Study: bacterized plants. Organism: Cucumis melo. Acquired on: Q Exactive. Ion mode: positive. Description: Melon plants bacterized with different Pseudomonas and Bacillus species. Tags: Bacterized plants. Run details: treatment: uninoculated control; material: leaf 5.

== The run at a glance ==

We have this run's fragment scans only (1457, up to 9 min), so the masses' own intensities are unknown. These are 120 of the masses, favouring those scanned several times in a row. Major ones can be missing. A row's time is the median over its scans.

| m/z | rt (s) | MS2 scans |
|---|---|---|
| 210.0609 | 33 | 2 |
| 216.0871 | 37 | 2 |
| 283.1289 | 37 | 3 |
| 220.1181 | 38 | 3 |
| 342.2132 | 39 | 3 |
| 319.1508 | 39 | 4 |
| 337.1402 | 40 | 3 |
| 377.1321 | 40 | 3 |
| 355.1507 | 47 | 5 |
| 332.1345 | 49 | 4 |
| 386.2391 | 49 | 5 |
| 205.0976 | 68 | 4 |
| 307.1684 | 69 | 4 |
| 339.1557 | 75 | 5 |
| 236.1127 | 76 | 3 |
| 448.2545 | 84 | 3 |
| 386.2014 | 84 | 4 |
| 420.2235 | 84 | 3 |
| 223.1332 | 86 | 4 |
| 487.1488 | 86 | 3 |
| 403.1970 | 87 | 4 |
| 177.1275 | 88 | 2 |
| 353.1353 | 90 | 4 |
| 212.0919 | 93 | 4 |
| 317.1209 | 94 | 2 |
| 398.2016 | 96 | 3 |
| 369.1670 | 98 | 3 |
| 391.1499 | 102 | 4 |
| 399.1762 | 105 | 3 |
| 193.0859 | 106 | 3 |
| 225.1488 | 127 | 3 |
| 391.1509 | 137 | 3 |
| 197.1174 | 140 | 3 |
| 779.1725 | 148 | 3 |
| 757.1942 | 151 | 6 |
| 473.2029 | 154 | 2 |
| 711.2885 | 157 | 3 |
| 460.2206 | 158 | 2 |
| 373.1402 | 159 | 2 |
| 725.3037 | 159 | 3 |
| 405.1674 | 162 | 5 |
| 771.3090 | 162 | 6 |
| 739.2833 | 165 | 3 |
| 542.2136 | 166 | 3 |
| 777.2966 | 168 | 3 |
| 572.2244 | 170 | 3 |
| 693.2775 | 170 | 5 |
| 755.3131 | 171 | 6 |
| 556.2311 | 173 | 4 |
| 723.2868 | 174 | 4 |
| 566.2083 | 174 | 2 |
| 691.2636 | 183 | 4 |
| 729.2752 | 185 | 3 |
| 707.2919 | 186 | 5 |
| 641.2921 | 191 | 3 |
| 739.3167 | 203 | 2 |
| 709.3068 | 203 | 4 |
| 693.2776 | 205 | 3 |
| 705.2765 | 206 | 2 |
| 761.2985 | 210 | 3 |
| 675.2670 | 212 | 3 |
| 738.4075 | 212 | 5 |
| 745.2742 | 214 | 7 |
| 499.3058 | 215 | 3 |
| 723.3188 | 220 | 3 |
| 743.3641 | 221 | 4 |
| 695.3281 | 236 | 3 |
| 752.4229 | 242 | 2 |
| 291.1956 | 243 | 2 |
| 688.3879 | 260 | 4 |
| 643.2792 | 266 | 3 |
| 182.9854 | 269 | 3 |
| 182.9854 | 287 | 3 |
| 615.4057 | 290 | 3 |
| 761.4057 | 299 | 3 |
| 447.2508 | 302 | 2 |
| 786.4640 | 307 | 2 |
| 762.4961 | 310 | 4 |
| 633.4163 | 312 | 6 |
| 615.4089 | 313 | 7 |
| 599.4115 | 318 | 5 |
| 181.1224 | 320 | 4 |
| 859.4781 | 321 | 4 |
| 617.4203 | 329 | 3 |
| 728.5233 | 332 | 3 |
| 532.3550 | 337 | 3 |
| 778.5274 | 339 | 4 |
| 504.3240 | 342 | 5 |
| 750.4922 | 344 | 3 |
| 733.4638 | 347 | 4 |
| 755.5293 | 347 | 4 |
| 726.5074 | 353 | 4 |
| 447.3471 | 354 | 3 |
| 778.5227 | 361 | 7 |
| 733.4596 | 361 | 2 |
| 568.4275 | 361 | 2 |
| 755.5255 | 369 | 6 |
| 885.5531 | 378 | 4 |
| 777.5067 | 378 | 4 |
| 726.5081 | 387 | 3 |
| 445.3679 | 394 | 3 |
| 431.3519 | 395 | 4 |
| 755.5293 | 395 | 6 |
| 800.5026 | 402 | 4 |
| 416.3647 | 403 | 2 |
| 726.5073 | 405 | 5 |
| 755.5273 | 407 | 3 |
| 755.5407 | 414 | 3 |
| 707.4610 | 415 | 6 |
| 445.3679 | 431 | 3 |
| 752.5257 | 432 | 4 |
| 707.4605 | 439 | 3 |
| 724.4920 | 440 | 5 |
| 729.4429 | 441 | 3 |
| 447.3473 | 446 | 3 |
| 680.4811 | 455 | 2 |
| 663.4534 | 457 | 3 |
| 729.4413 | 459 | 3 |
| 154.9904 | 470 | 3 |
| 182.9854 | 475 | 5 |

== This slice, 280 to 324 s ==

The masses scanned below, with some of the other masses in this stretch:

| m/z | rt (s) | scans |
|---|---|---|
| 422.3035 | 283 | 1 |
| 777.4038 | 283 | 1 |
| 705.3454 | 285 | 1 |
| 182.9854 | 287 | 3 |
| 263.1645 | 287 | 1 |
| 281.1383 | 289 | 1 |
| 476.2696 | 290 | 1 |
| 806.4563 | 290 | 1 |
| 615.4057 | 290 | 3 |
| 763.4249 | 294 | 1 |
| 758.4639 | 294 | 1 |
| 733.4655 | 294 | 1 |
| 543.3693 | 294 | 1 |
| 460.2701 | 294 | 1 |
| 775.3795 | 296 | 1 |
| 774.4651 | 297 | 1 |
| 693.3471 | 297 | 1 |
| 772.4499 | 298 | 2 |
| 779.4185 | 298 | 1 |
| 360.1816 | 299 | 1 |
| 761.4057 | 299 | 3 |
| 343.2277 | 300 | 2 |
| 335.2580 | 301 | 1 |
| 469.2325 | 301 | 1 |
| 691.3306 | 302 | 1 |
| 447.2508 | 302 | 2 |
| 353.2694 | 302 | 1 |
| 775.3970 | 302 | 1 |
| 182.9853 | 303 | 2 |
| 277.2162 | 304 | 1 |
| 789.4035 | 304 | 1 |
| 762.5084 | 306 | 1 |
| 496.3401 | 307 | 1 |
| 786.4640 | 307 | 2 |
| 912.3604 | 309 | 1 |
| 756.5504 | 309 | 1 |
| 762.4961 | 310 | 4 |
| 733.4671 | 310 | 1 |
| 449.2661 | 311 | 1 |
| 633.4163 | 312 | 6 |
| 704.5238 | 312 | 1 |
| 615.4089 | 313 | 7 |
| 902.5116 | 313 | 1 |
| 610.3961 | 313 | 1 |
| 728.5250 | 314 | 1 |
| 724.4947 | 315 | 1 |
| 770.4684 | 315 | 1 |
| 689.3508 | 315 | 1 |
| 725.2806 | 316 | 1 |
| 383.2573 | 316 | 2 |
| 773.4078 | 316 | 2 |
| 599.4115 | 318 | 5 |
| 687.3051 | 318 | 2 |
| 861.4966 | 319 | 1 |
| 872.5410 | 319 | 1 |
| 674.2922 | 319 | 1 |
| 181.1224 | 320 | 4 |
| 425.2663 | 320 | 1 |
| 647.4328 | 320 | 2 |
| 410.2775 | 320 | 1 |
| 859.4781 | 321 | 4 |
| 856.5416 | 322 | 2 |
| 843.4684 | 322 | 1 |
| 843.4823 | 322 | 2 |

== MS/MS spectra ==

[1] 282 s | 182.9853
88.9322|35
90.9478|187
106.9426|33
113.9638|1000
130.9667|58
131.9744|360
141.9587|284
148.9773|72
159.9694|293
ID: Likely inorganic or metal-containing ion.

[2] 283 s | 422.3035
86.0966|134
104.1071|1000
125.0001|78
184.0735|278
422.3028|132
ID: Ion formula probably C21H45NO5P+.
Chance of each structure for C21H45NO5P [M]+: CCCCCCCCCCCCCCCC(=O)OP(=O)(O)OCC[N+](C)(C)C, p=0.10; other, p=0.90
Annotated peaks: 86.0966 C5H12N+; 104.1071 C5H14NO+; 125.0001 C2H6O4P+; 184.0735 C5H15NO4P+; 422.3028 precursor

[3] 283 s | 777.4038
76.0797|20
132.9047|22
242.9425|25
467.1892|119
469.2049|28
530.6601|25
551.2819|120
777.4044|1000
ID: Ion formula probably C39H62NaO14+.
Chance of each structure for C39H62O14 [M+Na]+: Pamaqueside, CC1CCC2(OC1)OC1CC3C4CCC5CC(OC6OC(CO)C(OC7OC(CO)C(O)C(O)C7O)C(O)C6O)CCC5(C)C4C(=O)CC3(C)C1C2C, p=0.11; other, p=0.89
Annotated peaks: 467.1892 C21H32NaO10+; 469.2049 C21H34NaO10+; 551.2819 C27H44NaO10+; 777.4044 precursor

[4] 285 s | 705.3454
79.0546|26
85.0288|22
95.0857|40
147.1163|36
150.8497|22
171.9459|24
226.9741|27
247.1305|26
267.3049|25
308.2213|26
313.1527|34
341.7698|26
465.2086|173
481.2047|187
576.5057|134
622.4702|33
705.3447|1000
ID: Ion formula probably C35H54NaO13+.
Annotated peaks: 79.0546 C6H7+; 85.0288 C4H5O2+; 95.0857 C7H11+; 147.1163 C11H15+; 247.1305 C13H20NaO3+; 267.3049 C19H39+; 465.2086 C22H34NaO9+; 481.2047 C22H34NaO10+; 705.3447 precursor

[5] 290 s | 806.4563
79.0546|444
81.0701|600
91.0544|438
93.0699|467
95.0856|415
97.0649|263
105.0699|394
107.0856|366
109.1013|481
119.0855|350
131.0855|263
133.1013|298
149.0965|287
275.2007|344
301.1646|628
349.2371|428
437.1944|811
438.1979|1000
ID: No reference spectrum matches. No confident formula. Low-mass fragments fit 149.0965 C10H13O+, 133.1013 C10H13+, 131.0855 C10H11+, 119.0855 C9H11+, 109.1013 C8H13+, 107.0856 C8H11+, 105.0699 C8H9+, 97.0649 C6H9O+, 95.0856 C7H11+, 93.0699 C7H9+, 91.0544 C7H7+, 81.0701 C6H9+, 79.0546 C6H7+. Commonly read as 91.0544 (benzyl or tropylium), though other structures fit.

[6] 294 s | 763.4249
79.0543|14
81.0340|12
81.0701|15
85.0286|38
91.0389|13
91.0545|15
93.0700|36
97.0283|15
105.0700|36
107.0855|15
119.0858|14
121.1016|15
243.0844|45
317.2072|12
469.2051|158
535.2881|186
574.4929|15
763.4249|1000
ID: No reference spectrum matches. No confident formula. Low-mass fragments fit 121.1016 C9H13+, 119.0858 C9H11+, 107.0855 C8H11+, 105.0700 C8H9+, 97.0283 C5H5O2+, 93.0700 C7H9+, 91.0545 C7H7+, 91.0389 C3H7O3+, 85.0286 C4H5O2+, 81.0701 C6H9+, 81.0340 C5H5O+, 79.0543 C6H7+.

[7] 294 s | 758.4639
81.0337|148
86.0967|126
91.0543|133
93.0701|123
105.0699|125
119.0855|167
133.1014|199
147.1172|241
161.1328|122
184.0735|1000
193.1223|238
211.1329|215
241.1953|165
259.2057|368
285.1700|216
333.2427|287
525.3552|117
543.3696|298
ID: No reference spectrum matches. Candidate ion formulas, none certain: C46H64NO8+ 0.37. Low-mass fragments fit 161.1328 C12H17+, 147.1172 C11H15+, 133.1014 C10H13+, 119.0855 C9H11+, 105.0699 C8H9+, 93.0701 C7H9+, 91.0543 C7H7+, 86.0967 C5H12N+, 81.0337 C5H5O+.

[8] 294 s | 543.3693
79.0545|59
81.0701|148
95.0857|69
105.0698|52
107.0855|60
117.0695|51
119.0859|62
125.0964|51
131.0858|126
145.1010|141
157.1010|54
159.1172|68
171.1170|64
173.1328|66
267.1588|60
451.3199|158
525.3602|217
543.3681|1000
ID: Composition C33H51O6+; not identified further.
Annotated peaks: 79.0545 C6H7+; 81.0701 C6H9+; 95.0857 C7H11+; 105.0698 C8H9+; 107.0855 C8H11+; 117.0695 C9H9+; 119.0859 C9H11+; 125.0964 C8H13O+; 131.0858 C10H11+; 145.1010 C11H13+; 157.1010 C12H13+; 159.1172 C12H15+; 171.1170 C13H15+; 173.1328 C13H17+; 267.1588 C15H23O4+; 451.3199 C30H43O3+; 543.3681 precursor

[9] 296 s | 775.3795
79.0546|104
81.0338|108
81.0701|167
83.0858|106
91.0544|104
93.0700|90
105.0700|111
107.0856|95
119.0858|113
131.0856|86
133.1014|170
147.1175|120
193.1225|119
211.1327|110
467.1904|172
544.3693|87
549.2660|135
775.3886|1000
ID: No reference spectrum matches. No confident formula. Low-mass fragments fit 147.1175 C11H15+, 133.1014 C10H13+, 131.0856 C10H11+, 119.0858 C9H11+, 107.0856 C8H11+, 105.0700 C8H9+, 93.0700 C7H9+, 91.0544 C7H7+, 83.0858 C6H11+, 81.0701 C6H9+, 81.0338 C5H5O+, 79.0546 C6H7+. Commonly read as 91.0544 (benzyl or tropylium), though other structures fit.

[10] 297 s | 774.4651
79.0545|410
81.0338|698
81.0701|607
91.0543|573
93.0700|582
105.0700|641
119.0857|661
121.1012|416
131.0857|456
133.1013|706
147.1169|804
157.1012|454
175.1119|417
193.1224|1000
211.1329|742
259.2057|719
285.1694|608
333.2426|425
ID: C39H68NO14+; most likely C39H64O14 as [M+NH4]+. No structure assigned.
Annotated peaks: 79.0545 C6H7+; 81.0338 C5H5O+; 81.0701 C6H9+; 91.0543 C7H7+; 93.0700 C7H9+; 105.0700 C8H9+; 119.0857 C9H11+; 121.1012 C9H13+; 131.0857 C10H11+; 133.1013 C10H13+; 147.1169 C11H15+; 157.1012 C12H13+; 175.1119 C12H15O+; 193.1224 C12H17O2+; 211.1329 C12H19O3+; 259.2057 C18H27O+; 285.1694 C15H25O5+; 333.2426 C21H33O3+

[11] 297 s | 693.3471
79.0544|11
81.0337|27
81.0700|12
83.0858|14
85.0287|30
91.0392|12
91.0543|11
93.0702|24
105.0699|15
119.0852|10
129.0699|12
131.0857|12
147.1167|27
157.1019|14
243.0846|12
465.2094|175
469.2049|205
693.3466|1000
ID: Ion formula probably C34H54NaO13+.
Annotated peaks: 79.0544 C6H7+; 81.0337 C5H5O+; 81.0700 C6H9+; 83.0858 C6H11+; 85.0287 C4H5O2+; 91.0392 C3H7O3+; 91.0543 C7H7+; 93.0702 C7H9+; 105.0699 C8H9+; 119.0852 C9H11+; 129.0699 C10H9+; 131.0857 C10H11+; 147.1167 C11H15+; 157.1019 C12H13+; 243.0846 C9H16NaO6+; 465.2094 C22H34NaO9+; 469.2049 C21H34NaO10+; 693.3466 precursor

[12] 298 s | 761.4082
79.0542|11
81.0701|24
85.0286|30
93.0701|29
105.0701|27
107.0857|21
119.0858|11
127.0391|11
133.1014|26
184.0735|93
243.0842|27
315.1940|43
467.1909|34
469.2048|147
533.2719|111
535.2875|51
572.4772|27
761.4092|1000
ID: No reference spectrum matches. No confident formula. Low-mass fragments fit 133.1014 C10H13+, 127.0391 C6H7O3+, 119.0858 C9H11+, 107.0857 C8H11+, 105.0701 C8H9+, 93.0701 C7H9+, 85.0286 C4H5O2+, 81.0701 C6H9+, 79.0542 C6H7+.

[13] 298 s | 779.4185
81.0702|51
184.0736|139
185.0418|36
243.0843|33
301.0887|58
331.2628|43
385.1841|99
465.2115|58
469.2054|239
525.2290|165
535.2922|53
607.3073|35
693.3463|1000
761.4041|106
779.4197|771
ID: Elutes with scan 10, and the two masses fit one molecule, C39H64O14, as [M+NH4]+ there and [M+Na]+ here. So this ion is probably C39H64NaO14+.
Annotated peaks: 81.0702 C6H9+; 301.0887 C11H18NaO8+; 331.2628 C22H35O2+; 385.1841 C17H30NaO8+; 525.2290 C24H38NaO11+; 535.2922 C29H43O9+; 779.4197 precursor

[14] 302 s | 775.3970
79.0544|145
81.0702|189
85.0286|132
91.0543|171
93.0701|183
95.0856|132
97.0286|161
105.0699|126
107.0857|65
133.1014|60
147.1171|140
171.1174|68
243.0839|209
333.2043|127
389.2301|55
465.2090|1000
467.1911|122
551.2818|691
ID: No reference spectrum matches. No confident formula. Low-mass fragments fit 171.1174 C13H15+, 147.1171 C11H15+, 133.1014 C10H13+, 107.0857 C8H11+, 105.0699 C8H9+, 97.0286 C5H5O2+, 95.0856 C7H11+, 93.0701 C7H9+, 91.0543 C7H7+, 85.0286 C4H5O2+, 81.0702 C6H9+, 79.0544 C6H7+. Commonly read as 91.0543 (benzyl or tropylium), though other structures fit.

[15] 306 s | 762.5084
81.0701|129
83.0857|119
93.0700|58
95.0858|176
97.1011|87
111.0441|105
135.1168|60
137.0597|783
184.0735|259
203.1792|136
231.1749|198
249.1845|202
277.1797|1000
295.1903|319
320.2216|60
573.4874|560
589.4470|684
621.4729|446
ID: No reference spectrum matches. No confident formula. Low-mass fragments fit 135.1168 C10H15+, 111.0441 C6H7O2+, 97.1011 C7H13+, 95.0858 C7H11+, 93.0700 C7H9+, 83.0857 C6H11+, 81.0701 C6H9+.

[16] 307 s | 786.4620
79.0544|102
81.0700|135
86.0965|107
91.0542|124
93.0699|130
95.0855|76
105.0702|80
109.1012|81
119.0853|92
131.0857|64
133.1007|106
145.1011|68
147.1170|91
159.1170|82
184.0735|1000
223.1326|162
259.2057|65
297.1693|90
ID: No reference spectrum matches. No confident formula. Low-mass fragments fit 159.1170 C12H15+, 147.1170 C11H15+, 145.1011 C11H13+, 133.1007 C10H13+, 131.0857 C10H11+, 119.0853 C9H11+, 109.1012 C8H13+, 105.0702 C8H9+, 95.0855 C7H11+, 93.0699 C7H9+, 91.0542 C7H7+, 86.0965 C5H12N+, 81.0700 C6H9+, 79.0544 C6H7+.

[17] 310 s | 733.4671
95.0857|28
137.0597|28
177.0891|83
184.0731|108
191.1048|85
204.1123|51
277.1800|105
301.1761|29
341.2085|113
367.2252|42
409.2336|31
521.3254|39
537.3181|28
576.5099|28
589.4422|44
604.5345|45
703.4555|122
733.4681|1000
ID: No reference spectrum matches. No confident formula. Precursor loses CH2O to 703.4555. Low-mass fragments fit 95.0857 C7H11+.

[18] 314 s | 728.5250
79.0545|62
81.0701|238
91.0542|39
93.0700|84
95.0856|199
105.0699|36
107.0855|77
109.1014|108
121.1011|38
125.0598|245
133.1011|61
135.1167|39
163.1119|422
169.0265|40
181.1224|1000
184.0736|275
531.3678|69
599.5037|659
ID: Ion formula probably C40H75NO8P+. A better scan would help confirm this.
Annotated peaks: 79.0545 C6H7+; 81.0701 C6H9+; 93.0700 C7H9+; 95.0856 C7H11+; 107.0855 C8H11+; 109.1014 C8H13+; 125.0598 C7H9O2+; 133.1011 C10H13+; 163.1119 C11H15O+; 181.1224 C11H17O2+; 184.0736 C5H15NO4P+; 599.5037 C39H67O4+

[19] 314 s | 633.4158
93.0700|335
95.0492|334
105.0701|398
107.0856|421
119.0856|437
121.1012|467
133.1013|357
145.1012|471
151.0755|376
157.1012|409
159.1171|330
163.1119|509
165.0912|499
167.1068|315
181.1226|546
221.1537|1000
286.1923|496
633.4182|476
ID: Ion formula probably C40H57O6+.
Annotated peaks: 93.0700 C7H9+; 95.0492 C6H7O+; 105.0701 C8H9+; 107.0856 C8H11+; 119.0856 C9H11+; 121.1012 C9H13+; 133.1013 C10H13+; 145.1012 C11H13+; 151.0755 C9H11O2+; 157.1012 C12H13+; 159.1171 C12H15+; 163.1119 C11H15O+; 165.0912 C10H13O2+; 167.1068 C10H15O2+; 181.1226 C11H17O2+; 221.1537 C14H21O2+; 286.1923 C19H26O2+•; 633.4182 precursor

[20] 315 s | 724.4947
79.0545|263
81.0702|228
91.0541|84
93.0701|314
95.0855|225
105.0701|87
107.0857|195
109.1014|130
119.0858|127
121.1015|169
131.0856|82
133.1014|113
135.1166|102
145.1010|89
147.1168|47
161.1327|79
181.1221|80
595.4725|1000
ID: [M+NH4]+ of C40H67O8P; probably CCC=CCC=CCC=CCCCCCCCC(=O)OCC(COP(=O)(O)OC)OC(=O)CCCCCCCC=CCC=CCC=CCC or a near isomer.
Annotated peaks: 79.0545 C6H7+; 81.0702 C6H9+; 91.0541 C7H7+; 93.0701 C7H9+; 95.0855 C7H11+; 105.0701 C8H9+; 107.0857 C8H11+; 109.1014 C8H13+; 119.0858 C9H11+; 121.1015 C9H13+; 131.0856 C10H11+; 133.1014 C10H13+; 135.1166 C10H15+; 145.1010 C11H13+; 147.1168 C11H15+; 161.1327 C12H17+; 181.1221 C11H17O2+

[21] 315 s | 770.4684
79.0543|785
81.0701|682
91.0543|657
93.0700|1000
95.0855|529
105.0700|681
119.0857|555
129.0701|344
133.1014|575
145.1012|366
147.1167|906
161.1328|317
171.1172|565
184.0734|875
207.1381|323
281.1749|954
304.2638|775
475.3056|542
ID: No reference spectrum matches. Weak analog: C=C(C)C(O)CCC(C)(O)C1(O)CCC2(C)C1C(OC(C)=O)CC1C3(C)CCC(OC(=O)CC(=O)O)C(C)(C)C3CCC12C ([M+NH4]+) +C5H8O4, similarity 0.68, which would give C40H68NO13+. No confident formula. Low-mass fragments fit 171.1172 C13H15+, 161.1328 C12H17+, 147.1167 C11H15+, 145.1012 C11H13+, 133.1014 C10H13+, 129.0701 C10H9+, 119.0857 C9H11+, 105.0700 C8H9+, 95.0855 C7H11+, 93.0700 C7H9+, 91.0543 C7H7+, 81.0701 C6H9+, 79.0543 C6H7+. Commonly read as 91.0543 (benzyl or tropylium), though other structures fit.

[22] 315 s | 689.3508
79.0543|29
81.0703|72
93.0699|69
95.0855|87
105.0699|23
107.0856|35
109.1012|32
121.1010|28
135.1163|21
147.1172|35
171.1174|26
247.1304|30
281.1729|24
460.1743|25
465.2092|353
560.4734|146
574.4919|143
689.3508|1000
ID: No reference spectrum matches. No confident formula. Low-mass fragments fit 171.1174 C13H15+, 147.1172 C11H15+, 135.1163 C10H15+, 121.1010 C9H13+, 109.1012 C8H13+, 107.0856 C8H11+, 105.0699 C8H9+, 95.0855 C7H11+, 93.0699 C7H9+, 81.0703 C6H9+, 79.0543 C6H7+.

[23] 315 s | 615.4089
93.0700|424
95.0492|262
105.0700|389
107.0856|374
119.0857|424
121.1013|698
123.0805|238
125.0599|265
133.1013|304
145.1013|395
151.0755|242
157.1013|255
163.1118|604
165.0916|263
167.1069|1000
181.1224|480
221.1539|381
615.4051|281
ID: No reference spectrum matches. Candidate ion formulas, none certain: C33H59O10+ 0.28. Low-mass fragments fit 165.0916 C10H13O2+, 163.1118 C11H15O+, 157.1013 C12H13+, 145.1013 C11H13+, 133.1013 C10H13+, 125.0599 C7H9O2+, 123.0805 C8H11O+, 121.1013 C9H13+, 119.0857 C9H11+, 107.0856 C8H11+, 105.0700 C8H9+, 95.0492 C6H7O+, 93.0700 C7H9+.

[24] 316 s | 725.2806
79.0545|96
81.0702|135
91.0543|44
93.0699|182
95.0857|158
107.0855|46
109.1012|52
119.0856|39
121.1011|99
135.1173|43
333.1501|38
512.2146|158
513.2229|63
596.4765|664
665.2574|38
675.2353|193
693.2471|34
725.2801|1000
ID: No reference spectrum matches. No confident formula. Low-mass fragments fit 135.1173 C10H15+, 121.1011 C9H13+, 119.0856 C9H11+, 109.1012 C8H13+, 107.0855 C8H11+, 95.0857 C7H11+, 93.0699 C7H9+, 91.0543 C7H7+, 81.0702 C6H9+, 79.0545 C6H7+.

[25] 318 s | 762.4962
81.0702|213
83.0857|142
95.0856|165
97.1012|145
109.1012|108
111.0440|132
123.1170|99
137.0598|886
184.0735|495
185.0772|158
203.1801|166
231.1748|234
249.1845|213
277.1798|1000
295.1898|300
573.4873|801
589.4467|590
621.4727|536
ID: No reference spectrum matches. No confident formula. Low-mass fragments fit 123.1170 C9H15+, 111.0440 C6H7O2+, 109.1012 C8H13+, 97.1012 C7H13+, 95.0856 C7H11+, 83.0857 C6H11+, 81.0702 C6H9+.

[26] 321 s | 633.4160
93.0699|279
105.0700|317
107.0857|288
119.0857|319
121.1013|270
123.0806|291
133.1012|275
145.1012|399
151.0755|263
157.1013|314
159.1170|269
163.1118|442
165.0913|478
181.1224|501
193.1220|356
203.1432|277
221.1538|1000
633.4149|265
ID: Ion formula probably C40H57O6+.
Annotated peaks: 93.0699 C7H9+; 105.0700 C8H9+; 107.0857 C8H11+; 119.0857 C9H11+; 121.1013 C9H13+; 123.0806 C8H11O+; 133.1012 C10H13+; 145.1012 C11H13+; 151.0755 C9H11O2+; 157.1013 C12H13+; 159.1170 C12H15+; 163.1118 C11H15O+; 165.0913 C10H13O2+; 181.1224 C11H17O2+; 193.1220 C12H17O2+; 203.1432 C14H19O+; 221.1538 C14H21O2+; 633.4149 precursor

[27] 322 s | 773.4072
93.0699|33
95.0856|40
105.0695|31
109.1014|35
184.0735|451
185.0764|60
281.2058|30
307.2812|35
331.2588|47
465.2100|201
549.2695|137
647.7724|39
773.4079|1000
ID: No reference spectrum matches. No confident formula. Low-mass fragments fit 109.1014 C8H13+, 105.0695 C8H9+, 95.0856 C7H11+, 93.0699 C7H9+.

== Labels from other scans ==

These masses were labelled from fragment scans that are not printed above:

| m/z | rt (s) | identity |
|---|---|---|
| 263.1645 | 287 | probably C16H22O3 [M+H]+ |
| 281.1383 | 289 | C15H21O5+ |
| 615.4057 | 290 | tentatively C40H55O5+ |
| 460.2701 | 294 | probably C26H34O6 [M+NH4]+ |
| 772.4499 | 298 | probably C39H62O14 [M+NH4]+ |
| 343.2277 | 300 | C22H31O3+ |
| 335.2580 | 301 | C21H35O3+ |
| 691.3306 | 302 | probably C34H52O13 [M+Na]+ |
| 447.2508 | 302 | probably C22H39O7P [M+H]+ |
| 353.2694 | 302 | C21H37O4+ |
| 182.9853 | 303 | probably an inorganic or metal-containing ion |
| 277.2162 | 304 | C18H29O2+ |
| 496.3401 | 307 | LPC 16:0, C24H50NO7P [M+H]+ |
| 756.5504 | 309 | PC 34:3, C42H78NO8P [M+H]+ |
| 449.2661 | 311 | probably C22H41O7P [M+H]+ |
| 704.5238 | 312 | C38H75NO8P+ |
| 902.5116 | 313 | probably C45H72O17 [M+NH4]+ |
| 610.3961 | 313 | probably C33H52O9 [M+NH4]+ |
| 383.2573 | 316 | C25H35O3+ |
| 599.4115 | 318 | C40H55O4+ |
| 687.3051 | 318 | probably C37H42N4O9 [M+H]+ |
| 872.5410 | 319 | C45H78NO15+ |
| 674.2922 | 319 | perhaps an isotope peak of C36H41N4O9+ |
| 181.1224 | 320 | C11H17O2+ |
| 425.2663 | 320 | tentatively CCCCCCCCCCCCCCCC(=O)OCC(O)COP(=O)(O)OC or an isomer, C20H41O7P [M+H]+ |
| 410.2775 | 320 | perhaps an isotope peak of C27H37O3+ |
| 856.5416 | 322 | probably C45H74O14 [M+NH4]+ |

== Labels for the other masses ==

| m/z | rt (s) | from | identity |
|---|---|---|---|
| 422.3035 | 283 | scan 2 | tentatively C21H45NO5P+ |
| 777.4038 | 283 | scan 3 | tentatively C39H62NaO14+ |
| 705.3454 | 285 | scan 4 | tentatively C35H54NaO13+ |
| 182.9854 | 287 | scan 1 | probably an inorganic or metal-containing ion |
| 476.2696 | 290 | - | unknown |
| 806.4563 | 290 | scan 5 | unknown |
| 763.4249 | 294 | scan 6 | unknown |
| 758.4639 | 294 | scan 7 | unknown |
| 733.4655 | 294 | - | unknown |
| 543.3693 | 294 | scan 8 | C33H51O6+ |
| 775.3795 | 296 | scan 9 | unknown |
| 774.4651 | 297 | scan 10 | probably C39H64O14 [M+NH4]+ |
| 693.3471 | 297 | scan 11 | tentatively C34H54NaO13+ |
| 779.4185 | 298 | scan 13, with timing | probably [M+Na]+ of the molecule that gives 774.4651 (C39H64O14) |
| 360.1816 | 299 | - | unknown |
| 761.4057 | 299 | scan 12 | unknown |
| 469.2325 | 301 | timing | probably [M+Na]+ of the molecule that gives 447.2508 (C22H39O7P) |
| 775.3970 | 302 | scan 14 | unknown |
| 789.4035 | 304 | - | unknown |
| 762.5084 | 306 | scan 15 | unknown |
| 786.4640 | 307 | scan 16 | unknown |
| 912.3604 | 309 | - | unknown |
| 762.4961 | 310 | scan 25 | unknown |
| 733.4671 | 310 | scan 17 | unknown |
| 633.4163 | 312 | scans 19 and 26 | tentatively C40H57O6+ |
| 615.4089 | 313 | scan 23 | unknown |
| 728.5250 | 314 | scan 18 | tentatively C40H75NO8P+ |
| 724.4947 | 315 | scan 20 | likely CCC=CCC=CCC=CCCCCCCCC(=O)OCC(COP(=O)(O)OC)OC(=O)CCCCCCCC=CCC=CCC=CCC or an isomer, C40H67O8P [M+NH4]+ |
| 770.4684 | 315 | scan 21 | unknown |
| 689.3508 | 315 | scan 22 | unknown |
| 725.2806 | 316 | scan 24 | unknown |
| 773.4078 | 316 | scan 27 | unknown |
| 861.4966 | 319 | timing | probably [M+Na]+ of the molecule that gives 856.5416 (C45H74O14) |
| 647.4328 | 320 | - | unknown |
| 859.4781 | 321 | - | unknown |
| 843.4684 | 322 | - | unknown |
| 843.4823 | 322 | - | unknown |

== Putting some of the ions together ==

- At 297 s, 2 masses probably come from one molecule, C39H64O14: 774.4651 [M+NH4]+ and 779.4185 [M+Na]+.
- At 302 s, 2 masses probably come from one molecule, C22H39O7P: 447.2508 [M+H]+ and 469.2325 [M+Na]+.
- At 322 s, 2 masses probably come from one molecule, C45H74O14: 856.5416 [M+NH4]+ and 861.4966 [M+Na]+.